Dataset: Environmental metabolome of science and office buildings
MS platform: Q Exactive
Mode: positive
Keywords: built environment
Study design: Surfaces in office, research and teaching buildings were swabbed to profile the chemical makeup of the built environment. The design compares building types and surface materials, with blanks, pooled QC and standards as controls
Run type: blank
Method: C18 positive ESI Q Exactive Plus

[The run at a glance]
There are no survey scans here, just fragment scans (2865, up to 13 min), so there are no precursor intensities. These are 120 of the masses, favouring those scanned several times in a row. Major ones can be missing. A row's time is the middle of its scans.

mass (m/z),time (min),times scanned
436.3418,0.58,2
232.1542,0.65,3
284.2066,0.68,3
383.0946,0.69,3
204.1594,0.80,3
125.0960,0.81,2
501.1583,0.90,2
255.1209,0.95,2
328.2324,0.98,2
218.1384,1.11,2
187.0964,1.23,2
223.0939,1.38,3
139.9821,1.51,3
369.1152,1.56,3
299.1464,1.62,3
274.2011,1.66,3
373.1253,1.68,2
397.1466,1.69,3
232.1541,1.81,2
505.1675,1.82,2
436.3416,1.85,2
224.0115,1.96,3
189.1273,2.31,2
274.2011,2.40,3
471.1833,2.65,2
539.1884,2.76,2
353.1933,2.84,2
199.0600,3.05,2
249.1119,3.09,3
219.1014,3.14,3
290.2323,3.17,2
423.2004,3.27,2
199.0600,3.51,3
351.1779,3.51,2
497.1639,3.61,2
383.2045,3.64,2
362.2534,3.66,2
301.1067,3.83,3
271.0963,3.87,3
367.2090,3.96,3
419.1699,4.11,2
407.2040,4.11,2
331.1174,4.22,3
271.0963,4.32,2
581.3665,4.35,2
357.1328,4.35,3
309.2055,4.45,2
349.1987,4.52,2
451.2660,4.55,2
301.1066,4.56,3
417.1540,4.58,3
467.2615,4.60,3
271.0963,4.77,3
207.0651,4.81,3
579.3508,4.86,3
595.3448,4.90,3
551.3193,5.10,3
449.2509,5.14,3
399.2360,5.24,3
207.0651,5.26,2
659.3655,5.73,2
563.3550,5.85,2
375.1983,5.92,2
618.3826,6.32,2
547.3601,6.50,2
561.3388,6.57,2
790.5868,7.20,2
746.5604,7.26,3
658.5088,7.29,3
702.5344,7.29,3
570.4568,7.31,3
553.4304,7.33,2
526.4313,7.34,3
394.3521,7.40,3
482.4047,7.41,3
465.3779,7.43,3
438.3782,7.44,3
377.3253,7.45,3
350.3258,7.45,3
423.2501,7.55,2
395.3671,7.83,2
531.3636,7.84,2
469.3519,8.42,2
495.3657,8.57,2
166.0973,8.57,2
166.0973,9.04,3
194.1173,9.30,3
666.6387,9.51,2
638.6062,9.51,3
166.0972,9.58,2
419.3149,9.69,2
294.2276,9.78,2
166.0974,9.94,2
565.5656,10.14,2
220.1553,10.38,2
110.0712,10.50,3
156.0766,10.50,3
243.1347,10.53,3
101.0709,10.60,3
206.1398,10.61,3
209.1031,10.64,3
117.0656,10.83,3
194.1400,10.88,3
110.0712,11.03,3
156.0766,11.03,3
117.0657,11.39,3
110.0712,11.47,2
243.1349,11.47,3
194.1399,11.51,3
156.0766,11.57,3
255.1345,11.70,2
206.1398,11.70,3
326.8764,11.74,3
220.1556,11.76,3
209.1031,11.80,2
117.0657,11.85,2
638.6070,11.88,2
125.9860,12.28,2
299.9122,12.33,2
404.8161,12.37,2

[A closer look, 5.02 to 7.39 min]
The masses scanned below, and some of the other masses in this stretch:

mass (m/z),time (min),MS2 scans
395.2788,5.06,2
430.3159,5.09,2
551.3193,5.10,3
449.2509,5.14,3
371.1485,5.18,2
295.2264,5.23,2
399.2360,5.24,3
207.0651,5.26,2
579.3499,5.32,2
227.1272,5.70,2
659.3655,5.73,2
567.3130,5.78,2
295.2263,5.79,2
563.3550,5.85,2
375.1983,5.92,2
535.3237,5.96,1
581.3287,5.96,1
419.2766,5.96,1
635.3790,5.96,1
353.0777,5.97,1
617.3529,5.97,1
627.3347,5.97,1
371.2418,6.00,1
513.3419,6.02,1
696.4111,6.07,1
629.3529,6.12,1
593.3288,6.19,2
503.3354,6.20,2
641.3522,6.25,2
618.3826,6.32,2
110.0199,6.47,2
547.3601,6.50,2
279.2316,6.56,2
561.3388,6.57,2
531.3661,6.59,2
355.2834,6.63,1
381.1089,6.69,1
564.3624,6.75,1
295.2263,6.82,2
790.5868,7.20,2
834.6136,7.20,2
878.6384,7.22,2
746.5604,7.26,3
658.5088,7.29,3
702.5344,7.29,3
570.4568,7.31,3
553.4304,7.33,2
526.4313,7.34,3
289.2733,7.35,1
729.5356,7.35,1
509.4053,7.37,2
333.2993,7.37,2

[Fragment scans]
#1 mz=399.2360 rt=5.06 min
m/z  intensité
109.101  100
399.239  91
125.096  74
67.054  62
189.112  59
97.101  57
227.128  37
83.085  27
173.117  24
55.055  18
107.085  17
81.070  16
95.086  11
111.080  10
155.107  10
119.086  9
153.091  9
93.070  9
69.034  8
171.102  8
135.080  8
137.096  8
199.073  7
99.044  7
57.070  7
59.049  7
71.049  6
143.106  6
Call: Likely formula C21H34O7 ([M+H]+, ion C21H35O7+). A better scan would help confirm this.
Annotated peaks:
399.239 precursor
227.128 C12H19O4+ (C9H16O3 lost)
189.112 C9H17O4+
173.117 C9H17O3+
171.102 C9H15O3+
155.107 C9H15O2+
153.091 C9H13O2+
143.106 C8H15O2+
137.096 C9H13O+
135.080 C9H11O+
125.096 C8H13O+
119.086 C9H11+
111.080 C7H11O+
109.101 C8H13+
107.085 C8H11+
99.044 C5H7O2+
97.101 C7H13+
95.086 C7H11+
93.070 C7H9+
83.085 C6H11+
81.070 C6H9+
71.049 C4H7O+
69.034 C4H5O+
67.054 C5H7+
59.049 C3H7O+
57.070 C4H9+
55.055 C4H7+

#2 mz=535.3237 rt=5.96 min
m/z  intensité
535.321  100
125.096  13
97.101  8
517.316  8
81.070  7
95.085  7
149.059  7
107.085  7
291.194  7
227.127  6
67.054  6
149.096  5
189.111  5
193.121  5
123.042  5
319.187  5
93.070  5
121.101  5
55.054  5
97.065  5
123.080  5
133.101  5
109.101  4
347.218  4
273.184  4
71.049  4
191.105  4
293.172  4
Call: By mass alone: 149.096 C10H13O+, 133.101 C10H13+, 125.096 C8H13O+, 123.080 C8H11O+, 121.101 C9H13+, 109.101 C8H13+, 107.085 C8H11+, 97.101 C7H13+, 97.065 C6H9O+, 95.085 C7H11+, 93.070 C7H9+, 81.070 C6H9+, 71.049 C4H7O+, 67.054 C5H7+, 55.054 C4H7+.

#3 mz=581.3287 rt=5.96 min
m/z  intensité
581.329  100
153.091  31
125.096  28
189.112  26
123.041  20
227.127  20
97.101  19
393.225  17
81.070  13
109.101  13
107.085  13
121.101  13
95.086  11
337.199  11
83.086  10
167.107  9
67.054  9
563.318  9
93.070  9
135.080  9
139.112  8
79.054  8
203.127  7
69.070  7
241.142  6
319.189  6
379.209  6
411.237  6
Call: Best ion formula, uncertain: C29H50NaO10+. Another ion of the same compound would help confirm this.
Annotated peaks:
581.329 precursor
563.318 C29H48NaO9+ (H2O lost)
411.237 C22H35O7+ (C7H15NaO3 lost)
393.225 C20H34NaO6+ (C9H16O4 lost)
379.209 C19H32NaO6+
337.199 C17H30NaO5+
319.189 C19H27O4+
241.142 C13H21O4+
227.127 C12H19O4+
203.127 C10H19O4+
189.112 C9H17O4+
167.107 C10H15O2+
153.091 C9H13O2+
139.112 C9H15O+
135.080 C9H11O+
125.096 C8H13O+
123.041 C5H8NaO2+
121.101 C9H13+
109.101 C8H13+
107.085 C8H11+
97.101 C7H13+
95.086 C7H11+
93.070 C7H9+
83.086 C6H11+
81.070 C6H9+
79.054 C6H7+
69.070 C5H9+
67.054 C5H7+

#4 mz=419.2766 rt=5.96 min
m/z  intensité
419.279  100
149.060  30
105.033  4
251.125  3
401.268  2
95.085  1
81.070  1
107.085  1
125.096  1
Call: Formula candidates: C23H40NaO5+ 0.12.

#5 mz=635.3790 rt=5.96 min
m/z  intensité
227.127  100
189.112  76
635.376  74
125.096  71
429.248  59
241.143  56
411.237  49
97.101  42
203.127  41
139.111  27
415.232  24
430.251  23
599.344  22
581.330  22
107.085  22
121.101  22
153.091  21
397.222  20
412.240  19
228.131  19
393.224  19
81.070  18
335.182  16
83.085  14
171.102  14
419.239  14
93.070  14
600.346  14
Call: By mass alone: 171.102 C9H15O3+, 153.091 C9H13O2+, 139.111 C9H15O+, 125.096 C8H13O+, 121.101 C9H13+, 107.085 C8H11+, 97.101 C7H13+, 93.070 C7H9+, 83.085 C6H11+, 81.070 C6H9+.

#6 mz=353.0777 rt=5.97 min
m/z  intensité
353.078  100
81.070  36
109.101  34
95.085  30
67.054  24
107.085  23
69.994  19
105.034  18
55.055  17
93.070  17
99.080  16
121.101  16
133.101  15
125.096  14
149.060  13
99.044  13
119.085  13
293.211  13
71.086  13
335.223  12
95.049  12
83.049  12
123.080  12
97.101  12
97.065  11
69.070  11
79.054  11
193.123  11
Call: Likely formula C18H18O5 ([M+K]+, ion C18H18KO5+). A better scan would help confirm this.
Annotated peaks:
353.078 precursor
149.060 C9H9O2+
133.101 C10H13+
125.096 C8H13O+
123.080 C8H11O+
121.101 C9H13+
119.085 C9H11+
109.101 C8H13+
107.085 C8H11+
105.034 C7H5O+
99.080 C6H11O+
99.044 C5H7O2+
97.101 C7H13+
97.065 C6H9O+
95.085 C7H11+
95.049 C6H7O+
93.070 C7H9+
83.049 C5H7O+
81.070 C6H9+
79.054 C6H7+
71.086 C5H11+
69.070 C5H9+
67.054 C5H7+
55.055 C4H7+

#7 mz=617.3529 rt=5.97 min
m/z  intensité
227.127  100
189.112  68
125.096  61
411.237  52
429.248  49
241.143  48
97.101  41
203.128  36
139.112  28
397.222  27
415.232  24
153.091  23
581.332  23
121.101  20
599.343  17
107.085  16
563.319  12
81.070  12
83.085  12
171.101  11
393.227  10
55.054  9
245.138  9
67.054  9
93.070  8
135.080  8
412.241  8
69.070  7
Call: Best ion formula, uncertain: C31H53O12+.
Annotated peaks:
599.343 C31H51O11+ (H2O lost)
581.332 C31H49O10+ (2 H2O lost)
563.319 C31H47O9+ (3 H2O lost)
429.248 C22H37O8+ (C9H16O4 lost)
415.232 C21H35O8+
411.237 C22H35O7+
397.222 C21H33O7+
393.227 C22H33O6+
245.138 C12H21O5+
241.143 C13H21O4+
227.127 C12H19O4+
203.128 C10H19O4+
189.112 C9H17O4+
171.101 C9H15O3+
153.091 C9H13O2+
139.112 C9H15O+
135.080 C9H11O+
125.096 C8H13O+
121.101 C9H13+
107.085 C8H11+
97.101 C7H13+
93.070 C7H9+
83.085 C6H11+
81.070 C6H9+
69.070 C5H9+
67.054 C5H7+
55.054 C4H7+

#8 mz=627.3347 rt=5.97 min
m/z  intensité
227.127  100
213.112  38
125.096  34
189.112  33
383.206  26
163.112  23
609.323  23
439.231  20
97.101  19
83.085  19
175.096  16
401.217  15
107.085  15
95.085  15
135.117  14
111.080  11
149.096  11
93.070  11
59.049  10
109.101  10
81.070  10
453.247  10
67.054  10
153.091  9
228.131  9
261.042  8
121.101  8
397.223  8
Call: Precursor loses H2O to 609.323. Formula candidates: C30H52NaO12+ 0.75. The first would be C30H52O12 as [M+Na]+. Assuming C30H52NaO12+: assigned product ions: 609.323 C30H50NaO11+, 401.217 C20H33O8+, 397.223 C21H33O7+, 383.206 C20H31O7+, 227.127 C12H19O4+, 213.112 C11H17O4+, 189.112 C9H17O4+, 175.096 C8H15O4+, 163.112 C11H15O+, 153.091 C9H13O2+, 149.096 C10H13O+, 135.117 C10H15+, 125.096 C8H13O+, 121.101 C9H13+, 111.080 C7H11O+, 109.101 C8H13+, 107.085 C8H11+, 97.101 C7H13+, 95.085 C7H11+, 93.070 C7H9+, 83.085 C6H11+, 81.070 C6H9+, 67.054 C5H7+, 59.049 C3H7O+.

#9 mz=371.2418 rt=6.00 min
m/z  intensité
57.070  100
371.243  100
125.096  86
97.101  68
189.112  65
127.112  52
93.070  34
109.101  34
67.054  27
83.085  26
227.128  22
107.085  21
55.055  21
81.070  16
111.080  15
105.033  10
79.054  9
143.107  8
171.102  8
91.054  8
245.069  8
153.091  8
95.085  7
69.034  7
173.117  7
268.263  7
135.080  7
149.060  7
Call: Best ion formula, uncertain: C20H35O6+.
Annotated peaks:
371.243 precursor
227.128 C12H19O4+ (C8H16O2 lost)
189.112 C9H17O4+ (C11H18O2 lost)
173.117 C9H17O3+ (C11H18O3 lost)
171.102 C9H15O3+
153.091 C9H13O2+
149.060 C9H9O2+
143.107 C8H15O2+
135.080 C9H11O+
127.112 C8H15O+
125.096 C8H13O+
111.080 C7H11O+
109.101 C8H13+
107.085 C8H11+
105.033 C7H5O+
97.101 C7H13+
95.085 C7H11+
93.070 C7H9+
91.054 C7H7+
83.085 C6H11+
81.070 C6H9+
79.054 C6H7+
69.034 C4H5O+
67.054 C5H7+
57.070 C4H9+
55.055 C4H7+

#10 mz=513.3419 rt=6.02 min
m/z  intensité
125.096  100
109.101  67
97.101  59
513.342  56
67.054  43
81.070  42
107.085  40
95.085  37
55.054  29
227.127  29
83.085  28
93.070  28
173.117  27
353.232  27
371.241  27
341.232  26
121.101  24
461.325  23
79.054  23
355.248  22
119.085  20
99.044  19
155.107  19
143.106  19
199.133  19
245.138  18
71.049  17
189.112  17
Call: C28H49O8+ fits the precursor's mass; [M+H]+ of C28H48O8. Structure not assigned.
Annotated peaks:
513.342 precursor
371.241 C20H35O6+ (C8H14O2 lost)
355.248 C20H35O5+ (C8H14O3 lost)
353.232 C20H33O5+ (C8H16O3 lost)
341.232 C19H33O5+ (C9H16O3 lost)
245.138 C12H21O5+
227.127 C12H19O4+
199.133 C11H19O3+
189.112 C9H17O4+
173.117 C9H17O3+
155.107 C9H15O2+
143.106 C8H15O2+
125.096 C8H13O+
121.101 C9H13+
119.085 C9H11+
109.101 C8H13+
107.085 C8H11+
99.044 C5H7O2+
97.101 C7H13+
95.085 C7H11+
93.070 C7H9+
83.085 C6H11+
81.070 C6H9+
79.054 C6H7+
71.049 C4H7O+
67.054 C5H7+
55.054 C4H7+

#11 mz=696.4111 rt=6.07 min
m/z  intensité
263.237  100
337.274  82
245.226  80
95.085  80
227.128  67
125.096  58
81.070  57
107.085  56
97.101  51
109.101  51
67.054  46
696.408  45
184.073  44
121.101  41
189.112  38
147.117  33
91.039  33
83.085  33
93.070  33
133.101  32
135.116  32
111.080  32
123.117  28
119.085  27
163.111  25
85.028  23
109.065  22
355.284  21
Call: By mass alone: 147.117 C11H15+, 135.116 C10H15+, 133.101 C10H13+, 125.096 C8H13O+, 123.117 C9H15+, 121.101 C9H13+, 119.085 C9H11+, 111.080 C7H11O+, 109.101 C8H13+, 109.065 C7H9O+, 107.085 C8H11+, 97.101 C7H13+, 95.085 C7H11+, 93.070 C7H9+, 91.039 C3H7O3+, 85.028 C4H5O2+, 83.085 C6H11+, 81.070 C6H9+, 67.054 C5H7+. Formula candidates: C40H58NO9+ 0.21.

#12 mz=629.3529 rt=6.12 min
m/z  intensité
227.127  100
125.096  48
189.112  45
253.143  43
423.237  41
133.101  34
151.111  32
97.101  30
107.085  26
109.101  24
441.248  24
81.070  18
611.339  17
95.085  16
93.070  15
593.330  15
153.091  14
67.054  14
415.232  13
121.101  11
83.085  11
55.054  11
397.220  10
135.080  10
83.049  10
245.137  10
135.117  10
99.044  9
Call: Likely formula C32H52O12 ([M+H]+, ion C32H53O12+).
Annotated peaks:
593.330 C32H49O10+ (2 H2O lost)
441.248 C23H37O8+ (C9H16O4 lost)
423.237 C23H35O7+
415.232 C21H35O8+
253.143 C14H21O4+
245.137 C12H21O5+
227.127 C12H19O4+
189.112 C9H17O4+
153.091 C9H13O2+
151.111 C10H15O+
135.117 C10H15+
135.080 C9H11O+
133.101 C10H13+
125.096 C8H13O+
121.101 C9H13+
109.101 C8H13+
107.085 C8H11+
99.044 C5H7O2+
97.101 C7H13+
95.085 C7H11+
93.070 C7H9+
83.085 C6H11+
83.049 C5H7O+
81.070 C6H9+
67.054 C5H7+
55.054 C4H7+

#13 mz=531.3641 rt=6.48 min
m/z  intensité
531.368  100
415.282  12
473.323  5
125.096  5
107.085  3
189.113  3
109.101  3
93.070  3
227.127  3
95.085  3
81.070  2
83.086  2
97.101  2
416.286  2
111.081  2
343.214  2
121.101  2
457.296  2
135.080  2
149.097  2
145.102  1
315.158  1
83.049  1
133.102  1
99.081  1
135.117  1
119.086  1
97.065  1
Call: Likely formula C30H52O6 ([M+Na]+, ion C30H52NaO6+).
Annotated peaks:
531.368 precursor
473.323 C27H46NaO5+ (C3H6O lost)
415.282 C24H40NaO4+ (C6H12O2 lost)
227.127 C12H19O4+
189.113 C9H17O4+
149.097 C10H13O+
145.102 C11H13+
135.117 C10H15+
135.080 C9H11O+
133.102 C10H13+
125.096 C8H13O+
121.101 C9H13+
119.086 C9H11+
111.081 C7H11O+
109.101 C8H13+
107.085 C8H11+
99.081 C6H11O+
97.101 C7H13+
97.065 C6H9O+
95.085 C7H11+
93.070 C7H9+
83.086 C6H11+
83.049 C5H7O+
81.070 C6H9+

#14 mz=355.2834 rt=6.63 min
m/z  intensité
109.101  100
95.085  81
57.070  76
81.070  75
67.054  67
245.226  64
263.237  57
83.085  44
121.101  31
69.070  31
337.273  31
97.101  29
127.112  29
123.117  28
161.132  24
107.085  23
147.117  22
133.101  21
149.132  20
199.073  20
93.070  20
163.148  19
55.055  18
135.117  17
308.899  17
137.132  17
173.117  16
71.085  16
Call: The ion is C21H39O4+.
Annotated peaks:
337.273 C21H37O3+ (H2O lost)
263.237 C18H31O+ (C3H8O3 lost)
245.226 C18H29+
173.117 C9H17O3+ (C12H22O lost)
163.148 C12H19+ (C9H20O4 lost)
161.132 C12H17+
149.132 C11H17+
147.117 C11H15+
137.132 C10H17+
135.117 C10H15+
133.101 C10H13+
127.112 C8H15O+
123.117 C9H15+
121.101 C9H13+
109.101 C8H13+
107.085 C8H11+
97.101 C7H13+
95.085 C7H11+
93.070 C7H9+
83.085 C6H11+
81.070 C6H9+
71.085 C5H11+
69.070 C5H9+
67.054 C5H7+
57.070 C4H9+
55.055 C4H7+

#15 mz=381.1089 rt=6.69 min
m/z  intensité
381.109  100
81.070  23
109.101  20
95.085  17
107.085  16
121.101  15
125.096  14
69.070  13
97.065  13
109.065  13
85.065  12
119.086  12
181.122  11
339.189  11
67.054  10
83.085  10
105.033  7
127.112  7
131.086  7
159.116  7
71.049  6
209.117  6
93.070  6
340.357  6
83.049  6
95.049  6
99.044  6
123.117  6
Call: Level 4: C20H22O5 | [M+K]+.
Annotated peaks:
381.109 precursor
209.117 C12H17O3+ (C8H5KO2 lost)
181.122 C11H17O2+ (C9H5KO3 lost)
159.116 C12H15+
131.086 C10H11+
127.112 C8H15O+
125.096 C8H13O+
123.117 C9H15+
121.101 C9H13+
119.086 C9H11+
109.101 C8H13+
109.065 C7H9O+
107.085 C8H11+
105.033 C7H5O+
99.044 C5H7O2+
97.065 C6H9O+
95.085 C7H11+
95.049 C6H7O+
93.070 C7H9+
85.065 C5H9O+
83.085 C6H11+
83.049 C5H7O+
81.070 C6H9+
71.049 C4H7O+
69.070 C5H9+
67.054 C5H7+

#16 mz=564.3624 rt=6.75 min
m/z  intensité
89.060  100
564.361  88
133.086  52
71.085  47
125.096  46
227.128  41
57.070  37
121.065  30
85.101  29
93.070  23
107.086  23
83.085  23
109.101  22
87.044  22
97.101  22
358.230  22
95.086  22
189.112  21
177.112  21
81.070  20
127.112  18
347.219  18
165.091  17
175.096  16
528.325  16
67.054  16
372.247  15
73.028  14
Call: By mass alone: 165.091 C10H13O2+, 133.086 C6H13O3+, 127.112 C8H15O+, 125.096 C8H13O+, 121.065 C8H9O+, 109.101 C8H13+, 107.086 C8H11+, 97.101 C7H13+, 95.086 C7H11+, 93.070 C7H9+, 89.060 C4H9O2+, 87.044 C4H7O2+, 85.101 C6H13+, 83.085 C6H11+, 81.070 C6H9+, 73.028 C3H5O2+, 71.085 C5H11+, 67.054 C5H7+, 57.070 C4H9+. Possible markers: 133.086 (polyethylene glycol unit), 89.060 (polyethylene glycol unit).

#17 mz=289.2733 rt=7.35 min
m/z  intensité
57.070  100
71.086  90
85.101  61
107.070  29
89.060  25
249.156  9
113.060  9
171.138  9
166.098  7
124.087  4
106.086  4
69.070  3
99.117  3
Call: Likely formula C17H36O3 ([M+H]+, ion C17H37O3+). Class: Organooxygen compounds.
Annotated peaks:
107.070 C4H11O3+ (C13H26 lost)
85.101 C6H13+
71.086 C5H11+
57.070 C4H9+
Structure candidates for C17H36O3 [M+H]+, most likely first:
2-(2-tridecoxyethoxy)ethanol, CCCCCCCCCCCCCOCCOCCO 27%
something else 73%

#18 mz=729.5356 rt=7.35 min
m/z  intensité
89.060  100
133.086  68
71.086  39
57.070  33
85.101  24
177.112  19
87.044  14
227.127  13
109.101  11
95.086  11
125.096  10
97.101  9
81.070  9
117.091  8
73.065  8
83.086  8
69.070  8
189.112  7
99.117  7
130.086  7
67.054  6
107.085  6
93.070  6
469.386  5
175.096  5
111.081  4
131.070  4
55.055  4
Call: Likely formula C37H76O13 ([M+H]+, ion C37H77O13+). Class: Organooxygen compounds.
Annotated peaks:
227.127 C12H19O4+
189.112 C9H17O4+
177.112 C8H17O4+
175.096 C8H15O4+
133.086 C6H13O3+
131.070 C6H11O3+
125.096 C8H13O+
117.091 C6H13O2+
111.081 C7H11O+
109.101 C8H13+
107.085 C8H11+
99.117 C7H15+
97.101 C7H13+
95.086 C7H11+
93.070 C7H9+
89.060 C4H9O2+
87.044 C4H7O2+
85.101 C6H13+
83.086 C6H11+
81.070 C6H9+
73.065 C4H9O+
71.086 C5H11+
69.070 C5H9+
67.054 C5H7+
57.070 C4H9+
55.055 C4H7+

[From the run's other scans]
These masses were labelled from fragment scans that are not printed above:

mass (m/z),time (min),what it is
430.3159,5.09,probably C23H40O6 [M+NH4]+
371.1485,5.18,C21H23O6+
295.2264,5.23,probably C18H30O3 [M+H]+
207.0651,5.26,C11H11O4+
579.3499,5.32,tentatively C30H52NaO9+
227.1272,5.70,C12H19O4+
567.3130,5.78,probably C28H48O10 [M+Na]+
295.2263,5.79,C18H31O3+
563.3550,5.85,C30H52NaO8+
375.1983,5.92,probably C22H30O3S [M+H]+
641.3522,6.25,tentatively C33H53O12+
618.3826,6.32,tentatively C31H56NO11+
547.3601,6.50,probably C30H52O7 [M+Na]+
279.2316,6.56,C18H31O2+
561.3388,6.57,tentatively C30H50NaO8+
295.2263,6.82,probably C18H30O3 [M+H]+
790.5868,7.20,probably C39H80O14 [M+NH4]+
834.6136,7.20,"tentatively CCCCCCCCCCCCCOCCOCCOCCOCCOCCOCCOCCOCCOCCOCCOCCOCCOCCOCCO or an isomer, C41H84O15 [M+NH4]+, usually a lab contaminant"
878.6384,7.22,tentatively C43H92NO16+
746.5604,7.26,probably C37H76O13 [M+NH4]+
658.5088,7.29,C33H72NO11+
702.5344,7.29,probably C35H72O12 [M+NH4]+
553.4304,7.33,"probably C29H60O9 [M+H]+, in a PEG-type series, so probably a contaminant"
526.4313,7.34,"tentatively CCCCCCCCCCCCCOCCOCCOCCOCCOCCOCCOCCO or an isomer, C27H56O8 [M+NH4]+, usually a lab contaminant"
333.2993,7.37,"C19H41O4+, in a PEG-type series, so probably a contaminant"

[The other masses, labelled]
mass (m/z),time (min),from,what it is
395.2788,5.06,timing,probably [M+H-H2O]+ of the molecule that gives 430.3159 (C23H40O6)
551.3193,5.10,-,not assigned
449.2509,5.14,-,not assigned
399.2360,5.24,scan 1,probably C21H34O7 [M+H]+
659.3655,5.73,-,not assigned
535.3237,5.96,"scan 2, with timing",probably [M+Na]+ of the molecule that gives 513.3419 (C28H48O8)
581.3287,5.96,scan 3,tentatively C29H50NaO10+
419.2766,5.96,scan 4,not assigned
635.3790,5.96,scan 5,not assigned
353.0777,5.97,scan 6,probably C18H18O5 [M+K]+
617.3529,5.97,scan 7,tentatively C31H53O12+
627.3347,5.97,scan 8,not assigned
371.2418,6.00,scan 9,tentatively C20H35O6+
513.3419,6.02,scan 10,probably C28H48O8 [M+H]+
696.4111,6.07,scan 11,not assigned
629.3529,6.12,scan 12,probably C32H52O12 [M+H]+
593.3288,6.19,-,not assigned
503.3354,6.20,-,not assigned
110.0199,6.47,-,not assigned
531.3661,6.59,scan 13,probably C30H52O6 [M+Na]+
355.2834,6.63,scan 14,C21H39O4+
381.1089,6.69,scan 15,probably C20H22O5 [M+K]+
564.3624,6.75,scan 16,not assigned
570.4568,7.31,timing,"probably [M+NH4]+ of the molecule that gives 553.4304 (C29H60O9), in a PEG-type series, so probably a contaminant"
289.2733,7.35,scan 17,"probably C17H36O3 [M+H]+, in a PEG-type series, so probably a contaminant"
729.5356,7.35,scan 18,"probably C37H76O13 [M+H]+, in a PEG-type series, so probably a contaminant"
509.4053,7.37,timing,"probably [M+H]+ of the molecule that gives 526.4313 (tentatively CCCCCCCCCCCCCOCCOCCOCCOCCOCCOCCOCCO or an isomer), usually a lab contaminant"

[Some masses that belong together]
- At 5.09 min, 2 masses probably come from one molecule, C23H40O6: 430.3159 [M+NH4]+ and 395.2788 [M+H-H2O]+.
- At 6.02 min, 2 masses probably come from one molecule, C28H48O8: 513.3419 [M+H]+ and 535.3237 [M+Na]+.
- At 7.33 min, 2 masses probably come from one molecule, C29H60O9, in a PEG-type series, so probably a contaminant: 553.4304 [M+H]+ and 570.4568 [M+NH4]+.
- At 7.34 min, 2 masses probably come from one molecule, tentatively CCCCCCCCCCCCCOCCOCCOCCOCCOCCOCCOCCO or an isomer (C27H56O8), usually a lab contaminant: 526.4313 [M+NH4]+ and 509.4053 [M+H]+.